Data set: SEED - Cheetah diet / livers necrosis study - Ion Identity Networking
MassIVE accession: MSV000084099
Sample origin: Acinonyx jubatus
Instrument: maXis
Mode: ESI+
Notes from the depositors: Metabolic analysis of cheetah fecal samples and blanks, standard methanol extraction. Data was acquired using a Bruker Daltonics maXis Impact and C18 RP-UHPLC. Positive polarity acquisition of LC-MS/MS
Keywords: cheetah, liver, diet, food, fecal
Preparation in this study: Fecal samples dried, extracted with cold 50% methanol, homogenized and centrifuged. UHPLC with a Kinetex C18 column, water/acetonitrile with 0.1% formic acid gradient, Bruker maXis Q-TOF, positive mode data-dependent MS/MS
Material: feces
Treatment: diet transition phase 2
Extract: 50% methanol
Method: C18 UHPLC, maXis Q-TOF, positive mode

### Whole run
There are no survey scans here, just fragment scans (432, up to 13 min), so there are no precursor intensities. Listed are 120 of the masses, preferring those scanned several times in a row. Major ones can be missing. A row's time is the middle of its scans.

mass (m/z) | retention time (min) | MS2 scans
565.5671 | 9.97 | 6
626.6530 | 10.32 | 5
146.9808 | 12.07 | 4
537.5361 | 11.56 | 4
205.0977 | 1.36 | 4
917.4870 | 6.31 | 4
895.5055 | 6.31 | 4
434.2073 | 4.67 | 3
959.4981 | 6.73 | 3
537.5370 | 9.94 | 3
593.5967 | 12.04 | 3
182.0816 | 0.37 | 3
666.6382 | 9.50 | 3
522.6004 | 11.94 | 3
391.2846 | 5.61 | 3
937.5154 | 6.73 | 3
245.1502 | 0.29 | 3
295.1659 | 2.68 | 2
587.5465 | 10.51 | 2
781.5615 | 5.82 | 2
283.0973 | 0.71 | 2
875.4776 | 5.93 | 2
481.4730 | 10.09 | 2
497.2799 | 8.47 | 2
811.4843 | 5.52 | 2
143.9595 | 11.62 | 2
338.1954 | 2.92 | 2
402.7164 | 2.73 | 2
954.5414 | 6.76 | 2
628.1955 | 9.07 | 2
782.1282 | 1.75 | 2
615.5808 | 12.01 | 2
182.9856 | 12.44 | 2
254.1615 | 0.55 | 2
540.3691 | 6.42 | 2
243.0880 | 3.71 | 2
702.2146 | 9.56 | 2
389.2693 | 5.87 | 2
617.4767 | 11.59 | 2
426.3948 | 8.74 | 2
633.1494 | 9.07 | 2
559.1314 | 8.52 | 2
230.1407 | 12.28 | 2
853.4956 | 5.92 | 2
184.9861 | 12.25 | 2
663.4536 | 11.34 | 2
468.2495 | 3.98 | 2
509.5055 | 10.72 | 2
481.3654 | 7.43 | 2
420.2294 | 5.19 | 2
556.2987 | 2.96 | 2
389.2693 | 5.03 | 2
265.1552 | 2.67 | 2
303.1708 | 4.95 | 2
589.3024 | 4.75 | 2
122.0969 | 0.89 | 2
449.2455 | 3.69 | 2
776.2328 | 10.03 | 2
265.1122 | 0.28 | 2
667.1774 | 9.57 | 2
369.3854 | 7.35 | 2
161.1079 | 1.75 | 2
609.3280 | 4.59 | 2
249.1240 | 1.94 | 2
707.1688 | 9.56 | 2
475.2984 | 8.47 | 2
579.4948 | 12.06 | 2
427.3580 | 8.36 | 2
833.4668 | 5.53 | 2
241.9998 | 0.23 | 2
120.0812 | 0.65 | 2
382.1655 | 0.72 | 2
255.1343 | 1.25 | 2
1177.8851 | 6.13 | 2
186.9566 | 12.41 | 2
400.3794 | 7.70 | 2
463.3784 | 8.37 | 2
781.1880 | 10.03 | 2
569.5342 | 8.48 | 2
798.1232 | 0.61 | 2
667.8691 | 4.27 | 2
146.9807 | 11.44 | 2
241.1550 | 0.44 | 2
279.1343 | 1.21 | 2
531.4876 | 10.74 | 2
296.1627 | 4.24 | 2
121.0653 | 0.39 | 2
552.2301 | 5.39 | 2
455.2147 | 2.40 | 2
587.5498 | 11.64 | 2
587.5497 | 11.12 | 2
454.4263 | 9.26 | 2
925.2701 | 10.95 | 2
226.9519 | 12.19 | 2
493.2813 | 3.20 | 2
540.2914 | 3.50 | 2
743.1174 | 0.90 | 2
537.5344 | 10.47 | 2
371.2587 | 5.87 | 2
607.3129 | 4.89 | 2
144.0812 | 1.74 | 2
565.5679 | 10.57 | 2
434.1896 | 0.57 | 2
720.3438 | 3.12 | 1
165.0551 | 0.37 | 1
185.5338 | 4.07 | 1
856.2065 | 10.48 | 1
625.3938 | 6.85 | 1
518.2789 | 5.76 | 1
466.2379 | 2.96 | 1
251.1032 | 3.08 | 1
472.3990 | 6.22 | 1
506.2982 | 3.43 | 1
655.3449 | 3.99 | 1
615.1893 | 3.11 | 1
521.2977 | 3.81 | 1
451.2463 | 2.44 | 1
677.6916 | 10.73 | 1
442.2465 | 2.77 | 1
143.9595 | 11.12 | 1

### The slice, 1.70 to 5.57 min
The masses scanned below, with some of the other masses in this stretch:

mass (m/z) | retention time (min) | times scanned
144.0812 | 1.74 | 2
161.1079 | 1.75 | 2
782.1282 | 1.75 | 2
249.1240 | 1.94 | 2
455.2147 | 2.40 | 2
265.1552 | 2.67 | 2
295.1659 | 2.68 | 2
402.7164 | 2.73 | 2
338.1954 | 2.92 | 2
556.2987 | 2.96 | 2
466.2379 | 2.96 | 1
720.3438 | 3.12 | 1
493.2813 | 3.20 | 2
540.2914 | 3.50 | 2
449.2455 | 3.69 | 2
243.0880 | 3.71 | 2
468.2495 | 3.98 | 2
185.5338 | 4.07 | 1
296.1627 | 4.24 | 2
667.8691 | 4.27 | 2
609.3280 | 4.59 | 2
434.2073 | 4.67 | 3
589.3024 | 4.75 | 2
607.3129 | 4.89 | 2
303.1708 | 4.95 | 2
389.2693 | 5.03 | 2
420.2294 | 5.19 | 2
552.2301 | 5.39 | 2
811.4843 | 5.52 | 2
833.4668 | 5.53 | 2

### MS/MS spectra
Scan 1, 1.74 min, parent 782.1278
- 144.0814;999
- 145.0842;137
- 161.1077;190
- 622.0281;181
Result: Fragments with one fitting formula: 161.1077 C10H13N2+, 144.0814 C10H10N+. Formula: undetermined. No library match.

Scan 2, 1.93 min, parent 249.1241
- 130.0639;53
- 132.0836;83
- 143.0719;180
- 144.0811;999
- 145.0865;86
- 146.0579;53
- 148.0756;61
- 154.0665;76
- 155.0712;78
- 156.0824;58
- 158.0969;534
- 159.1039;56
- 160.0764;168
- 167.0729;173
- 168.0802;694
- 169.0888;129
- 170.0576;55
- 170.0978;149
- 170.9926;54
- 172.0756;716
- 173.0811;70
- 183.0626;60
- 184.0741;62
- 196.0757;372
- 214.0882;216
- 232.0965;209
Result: Likely formula C13H16N2O3 ([M+H]+, ion C13H17N2O3+).
Possible structures for C13H16N2O3 [M+H]+ (probability): 26% 2-amino-3-[2-(2-hydroxyethyl)-1H-indol-3-yl]propanoic acid, NC(Cc1c(CCO)[nH]c2ccccc12)C(=O)O; 6% NC(CC12COCC1Nc1ccccc12)C(=O)O; 4% NC(CC12CCOC1Nc1ccccc12)C(=O)O; 4% NC(CC12OCCC1Nc1ccccc12)C(=O)O; 60% none of these
Peak assignments: 144.0811: C10H10N+ (C3H7NO3 lost); 148.0756: C9H10NO+ (C4H7NO2 lost); 154.0665: C11H8N+; 155.0712: C8H11O3+ (C5H6N2 lost); 158.0969: C11H12N+ (C2H5NO3 lost); 160.0764: C10H10NO+ (C3H7NO2 lost); 167.0729: C12H9N+•; 169.0888: C12H11N+•; 170.0978: C12H12N+ (CH5NO3 lost); 172.0756: C11H10NO+ (C2H7NO2 lost); 196.0757: C13H10NO+ (2 H2O + NH3 lost); 214.0882: C13H12NO2+ (H2O + NH3 lost); 232.0965: C13H14NO3+ (NH3 lost)

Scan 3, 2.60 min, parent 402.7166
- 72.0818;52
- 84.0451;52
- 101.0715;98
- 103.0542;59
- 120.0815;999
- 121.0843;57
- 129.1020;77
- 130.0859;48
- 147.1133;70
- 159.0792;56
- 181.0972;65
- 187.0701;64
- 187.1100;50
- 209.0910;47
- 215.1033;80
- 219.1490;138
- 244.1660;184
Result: Fragments with one fitting formula: 147.1133 C6H15N2O2+, 120.0815 C8H10N+, 103.0542 C8H7+, 101.0715 C4H9N2O+, 84.0451 C4H6NO+, 72.0818 C4H10N+. Often a marker: 120.0815 (phenylalanine immonium); isomers are possible. Formula: undetermined. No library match.

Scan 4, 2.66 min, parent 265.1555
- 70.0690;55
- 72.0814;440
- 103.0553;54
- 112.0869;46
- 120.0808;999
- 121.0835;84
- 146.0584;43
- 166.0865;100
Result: Likely formula C14H20N2O3 ([M+H]+, ion C14H21N2O3+). Class: Carboxylic acids and derivatives.
Possible structures for C14H20N2O3 [M+H]+ (probability): 10% Valylphenylalanine, CC(C)C(N)C(=O)NC(Cc1ccccc1)C(=O)O; 90% none of these
Peak assignments: 72.0814: C4H10N+ (C10H11NO3 lost); 103.0553: C8H7+ (C6H14N2O3 lost); 120.0808: C8H10N+ (C6H11NO3 lost); 166.0865: C9H12NO2+ (C5H9NO lost)

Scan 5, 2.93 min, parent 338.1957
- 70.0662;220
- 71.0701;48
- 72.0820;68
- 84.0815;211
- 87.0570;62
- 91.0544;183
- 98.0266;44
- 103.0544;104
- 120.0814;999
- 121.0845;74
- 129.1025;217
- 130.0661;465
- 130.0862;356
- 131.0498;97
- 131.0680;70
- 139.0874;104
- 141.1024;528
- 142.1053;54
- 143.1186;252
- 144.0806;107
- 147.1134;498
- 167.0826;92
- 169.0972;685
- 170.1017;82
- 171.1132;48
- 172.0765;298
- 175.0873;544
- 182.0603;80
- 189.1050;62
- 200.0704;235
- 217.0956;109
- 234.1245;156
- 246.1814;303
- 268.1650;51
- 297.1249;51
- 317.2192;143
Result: Fragments with one fitting formula: 147.1134 C6H15N2O2+, 144.0806 C10H10N+, 143.1186 C7H15N2O+, 139.0874 C7H11N2O+, 130.0661 C9H8N+, 120.0814 C8H10N+, 103.0544 C8H7+, 91.0544 C7H7+, 84.0815 C5H10N+, 72.0820 C4H10N+, 70.0662 C4H8N+. Often a marker: 130.0661 (indole methylene), 120.0814 (phenylalanine immonium), 91.0544 (benzyl or tropylium); isomers are possible. Formula: undetermined. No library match.

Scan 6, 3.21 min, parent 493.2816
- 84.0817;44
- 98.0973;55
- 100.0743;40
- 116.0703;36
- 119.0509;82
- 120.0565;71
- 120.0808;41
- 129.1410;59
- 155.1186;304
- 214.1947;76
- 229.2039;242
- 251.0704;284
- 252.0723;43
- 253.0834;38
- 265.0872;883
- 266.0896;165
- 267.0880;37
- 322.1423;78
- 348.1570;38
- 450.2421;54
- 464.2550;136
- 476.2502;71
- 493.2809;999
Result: [M+H]+ of C28H36N4O4; a weak lead is O=C1C2c3cc(ccc3OC2c2ccc(O)cc2)C2CC(O)=NCCCN1CCCCNCCCN2 or something close to it.
Possible structures for C28H36N4O4 [M+H]+ (probability): 35% O=C1C2c3cc(ccc3OC2c2ccc(O)cc2)C2CC(O)=NCCCN1CCCCNCCCN2; 12% O=C1CC2NCCCNCCCCN(CCCN1)C(=O)C=Cc1ccc(O)c(c1)Oc1ccc2cc1; 11% O=C1CC2NCCCNCCCCN(CCCN1)C(=O)C1c3c(cccc32)OC1c1ccc(O)cc1; 6% O=C1CC2NCCCCNCCCN(CCCN1)C(=O)C1c3cc2ccc3OC1c1ccc(O)cc1; 36% none of these
Peak assignments: 84.0817: C5H10N+; 98.0973: C6H12N+; 116.0703: C5H10NO2+; 120.0565: C6H6N3+; 120.0808: C8H10N+; 155.1186: C8H15N2O+; 229.2039: C11H25N4O+; 251.0704: C16H11O3+; 265.0872: C17H13O3+; 267.0880: C14H11N4O2+; 450.2421: C26H32N3O4+ (C2H5N lost); 464.2550: C27H34N3O4+ (CH3N lost); 493.2809: C28H37N4O4+ (precursor)

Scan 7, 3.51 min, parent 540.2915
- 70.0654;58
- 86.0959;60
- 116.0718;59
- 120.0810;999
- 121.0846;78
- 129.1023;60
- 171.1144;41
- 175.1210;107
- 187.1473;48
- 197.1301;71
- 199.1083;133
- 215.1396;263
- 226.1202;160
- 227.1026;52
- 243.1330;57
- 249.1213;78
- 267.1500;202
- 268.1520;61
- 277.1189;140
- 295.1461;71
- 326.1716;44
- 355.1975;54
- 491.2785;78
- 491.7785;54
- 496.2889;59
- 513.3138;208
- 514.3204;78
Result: Fragments with one fitting formula: 120.0810 C8H10N+, 116.0718 C5H10NO2+, 86.0959 C5H12N+, 70.0654 C4H8N+. Often a marker: 120.0810 (phenylalanine immonium); isomers are possible. Formula: undetermined. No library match.

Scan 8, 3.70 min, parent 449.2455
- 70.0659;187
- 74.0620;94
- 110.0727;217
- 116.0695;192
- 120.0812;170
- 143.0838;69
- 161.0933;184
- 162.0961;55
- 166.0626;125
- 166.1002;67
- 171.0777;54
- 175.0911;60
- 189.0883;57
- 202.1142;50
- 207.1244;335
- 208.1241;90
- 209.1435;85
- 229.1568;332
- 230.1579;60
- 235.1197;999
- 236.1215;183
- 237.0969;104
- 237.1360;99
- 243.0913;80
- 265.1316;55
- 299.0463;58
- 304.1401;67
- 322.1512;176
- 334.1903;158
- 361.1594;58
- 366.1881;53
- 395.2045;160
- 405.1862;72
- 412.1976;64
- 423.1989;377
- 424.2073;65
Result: Likely magnesium adduct ion: MgC17H37N4O8+.

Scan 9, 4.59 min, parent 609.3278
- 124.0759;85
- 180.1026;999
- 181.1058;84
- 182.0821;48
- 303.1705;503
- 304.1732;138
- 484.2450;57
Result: Likely formula C33H44N4O7 ([M+H]+, ion C33H45N4O7+). Class: Tetrapyrroles and derivatives.
Peak assignments: 124.0759: C7H10NO+; 180.1026: C10H14NO2+; 182.0821: C9H12NO3+; 303.1705: C17H23N2O3+; 484.2450: C26H34N3O6+ (C7H11NO lost)

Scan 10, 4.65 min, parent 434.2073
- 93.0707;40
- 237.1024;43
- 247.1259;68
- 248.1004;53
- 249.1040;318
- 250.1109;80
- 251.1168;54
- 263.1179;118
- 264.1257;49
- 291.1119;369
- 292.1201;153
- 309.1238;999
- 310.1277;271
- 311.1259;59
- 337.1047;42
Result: Likely formula C25H27N3O4 ([M+H]+, ion C25H28N3O4+). This scan alone may not settle the call.
Peak assignments: 93.0707: C7H9+; 237.1024: C15H13N2O+ (C10H15NO3 lost); 249.1040: C16H13N2O+ (C9H15NO3 lost); 263.1179: C17H15N2O+ (C8H13NO3 lost); 292.1201: C18H16N2O2+•; 309.1238: C18H17N2O3+ (C7H11NO lost)

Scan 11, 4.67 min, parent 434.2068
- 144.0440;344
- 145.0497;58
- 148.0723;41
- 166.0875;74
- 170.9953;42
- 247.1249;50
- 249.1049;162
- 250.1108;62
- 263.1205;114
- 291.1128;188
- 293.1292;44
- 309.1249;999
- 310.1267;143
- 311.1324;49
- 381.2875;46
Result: Best ion formula, uncertain: C25H28N3O4+. This scan alone may not settle the call.
Peak assignments: 144.0440: C9H6NO+; 148.0723: C4H10N3O3+; 166.0875: C9H12NO2+; 247.1249: C17H15N2+ (C8H13NO4 lost); 291.1128: C18H15N2O2+ (C7H13NO2 lost); 293.1292: C18H17N2O2+ (C7H11NO2 lost); 309.1249: C18H17N2O3+ (C7H11NO lost)

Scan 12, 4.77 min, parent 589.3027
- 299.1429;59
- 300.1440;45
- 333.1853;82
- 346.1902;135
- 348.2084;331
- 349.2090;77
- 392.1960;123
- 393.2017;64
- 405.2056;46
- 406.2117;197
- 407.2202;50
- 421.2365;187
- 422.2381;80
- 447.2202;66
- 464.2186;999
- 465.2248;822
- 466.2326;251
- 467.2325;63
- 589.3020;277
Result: Likely formula C33H40N4O6 ([M+H]+, ion C33H41N4O6+). Class: Tetrapyrroles and derivatives.
Possible structures for C33H40N4O6 [M+H]+ (probability): 13% CC=C1C(=CC2=NC(=Cc3[nH]c(CC4NC(=O)C(CC)=C4C)c(C)c3CCC(=O)O)C(CCC(=O)O)=C2C)NC(=O)C1C (in silico); 87% none of these
Peak assignments: 299.1429: C22H19O+; 333.1853: C23H25O2+; 346.1902: C19H26N2O4+•; 348.2084: C22H26N3O+; 393.2017: C20H29N2O6+ (C13H12N2 lost); 407.2202: C21H31N2O6+ (C12H10N2 lost); 464.2186: C26H30N3O5+ (C7H11NO lost); 465.2248: C26H31N3O5+•; 466.2326: C26H32N3O5+ (C7H9NO lost); 589.3020: C33H41N4O6+ (precursor)

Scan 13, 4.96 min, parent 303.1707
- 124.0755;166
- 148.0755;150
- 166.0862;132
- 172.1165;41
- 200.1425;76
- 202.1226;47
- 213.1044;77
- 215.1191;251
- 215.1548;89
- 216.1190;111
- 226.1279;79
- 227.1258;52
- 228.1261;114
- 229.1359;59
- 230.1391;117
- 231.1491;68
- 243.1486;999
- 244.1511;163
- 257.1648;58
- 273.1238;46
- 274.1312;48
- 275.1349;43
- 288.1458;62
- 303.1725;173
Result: [M+H]+ of C17H22N2O3; a weak lead is CCC1=C(C)C(=O)NC1=Cc1[nH]c(C)c(CCC(=O)O)c1C or something close to it.
Possible structures for C17H22N2O3 [M+H]+ (probability): 10% CCC1=C(C)C(=O)NC1=Cc1[nH]c(C)c(CCC(=O)O)c1C; 4% CCC1=C(CC)C(=Cc2[nH]cc(CCC(=O)O)c2C)NC1=O; 3% CCC1=C(C)C(=O)NC1=Cc1cc(C)c(CCCC(=O)O)[nH]1; 83% none of these
Peak assignments: 124.0755: C7H10NO+ (C10H13NO2 lost); 148.0755: C9H10NO+ (C8H13NO2 lost); 166.0862: C9H12NO2+ (C8H11NO lost); 202.1226: C13H16NO+ (C4H7NO2 lost); 215.1191: C13H15N2O+ (C4H8O2 lost); 215.1548: C14H19N2+ (C3H4O3 lost); 228.1261: C14H16N2O+•; 231.1491: C14H19N2O+ (C3H4O2 lost); 243.1486: C15H19N2O+ (C2H4O2 lost); 257.1648: C16H21N2O+ (CH2O2 lost); 273.1238: C15H17N2O3+ (C2H6 lost); 303.1725: C17H23N2O3+ (precursor)

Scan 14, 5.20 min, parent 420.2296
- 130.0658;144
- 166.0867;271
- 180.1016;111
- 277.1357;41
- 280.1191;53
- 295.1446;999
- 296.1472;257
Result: Best ion formula, uncertain: C25H30N3O3+.
Peak assignments: 130.0658: C9H8N+; 166.0867: C9H12NO2+; 180.1016: C10H14NO2+; 277.1357: C18H17N2O+ (C7H13NO2 lost); 295.1446: C18H19N2O2+ (C7H11NO lost)

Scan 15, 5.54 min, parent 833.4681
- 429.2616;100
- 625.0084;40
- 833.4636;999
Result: Likely formula C43H70O14 ([M+Na]+, ion C43H70NaO14+). Class: Prenol lipids. This ion alone may not settle the call.

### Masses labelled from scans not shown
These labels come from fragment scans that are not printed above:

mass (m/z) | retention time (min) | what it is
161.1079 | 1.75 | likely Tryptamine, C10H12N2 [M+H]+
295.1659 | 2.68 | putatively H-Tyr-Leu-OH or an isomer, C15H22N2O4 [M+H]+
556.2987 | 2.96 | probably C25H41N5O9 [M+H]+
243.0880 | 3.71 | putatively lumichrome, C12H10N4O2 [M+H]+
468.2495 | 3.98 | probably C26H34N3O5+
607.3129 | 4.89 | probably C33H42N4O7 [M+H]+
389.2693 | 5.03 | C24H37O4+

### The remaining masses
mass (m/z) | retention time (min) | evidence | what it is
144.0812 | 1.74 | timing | probably [M+H-NH3]+ of the molecule that gives 161.1079 (likely Tryptamine)
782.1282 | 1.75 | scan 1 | unknown
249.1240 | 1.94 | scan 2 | probably C13H16N2O3 [M+H]+
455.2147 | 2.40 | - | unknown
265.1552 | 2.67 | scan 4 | probably C14H20N2O3 [M+H]+
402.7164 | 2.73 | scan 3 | unknown
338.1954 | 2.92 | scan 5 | unknown
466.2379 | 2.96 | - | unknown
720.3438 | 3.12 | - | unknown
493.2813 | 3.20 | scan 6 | tentatively O=C1C2c3cc(ccc3OC2c2ccc(O)cc2)C2CC(O)=NCCCN1CCCCNCCCN2 or an isomer, C28H36N4O4 [M+H]+
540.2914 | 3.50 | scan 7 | unknown
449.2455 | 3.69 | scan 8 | probably a magnesium adduct ion
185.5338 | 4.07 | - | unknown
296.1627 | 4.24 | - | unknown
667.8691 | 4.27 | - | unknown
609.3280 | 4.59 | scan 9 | probably C33H44N4O7 [M+H]+
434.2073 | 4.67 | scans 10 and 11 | probably C25H27N3O4 [M+H]+
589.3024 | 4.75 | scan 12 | probably C33H40N4O6 [M+H]+
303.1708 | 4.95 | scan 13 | tentatively CCC1=C(C)C(=O)NC1=Cc1[nH]c(C)c(CCC(=O)O)c1C or an isomer, C17H22N2O3 [M+H]+
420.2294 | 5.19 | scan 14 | tentatively C25H30N3O3+
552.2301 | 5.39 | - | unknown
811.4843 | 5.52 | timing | probably [M+H]+ of the molecule that gives 833.4668 (C43H70O14)
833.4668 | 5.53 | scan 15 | probably C43H70O14 [M+Na]+

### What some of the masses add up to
- At 1.75 min, 2 masses probably come from one molecule, likely Tryptamine (C10H12N2): 161.1079 [M+H]+ and 144.0812 [M+H-NH3]+.
- At 5.53 min, 2 masses probably come from one molecule, C43H70O14: 833.4668 [M+Na]+ and 811.4843 [M+H]+.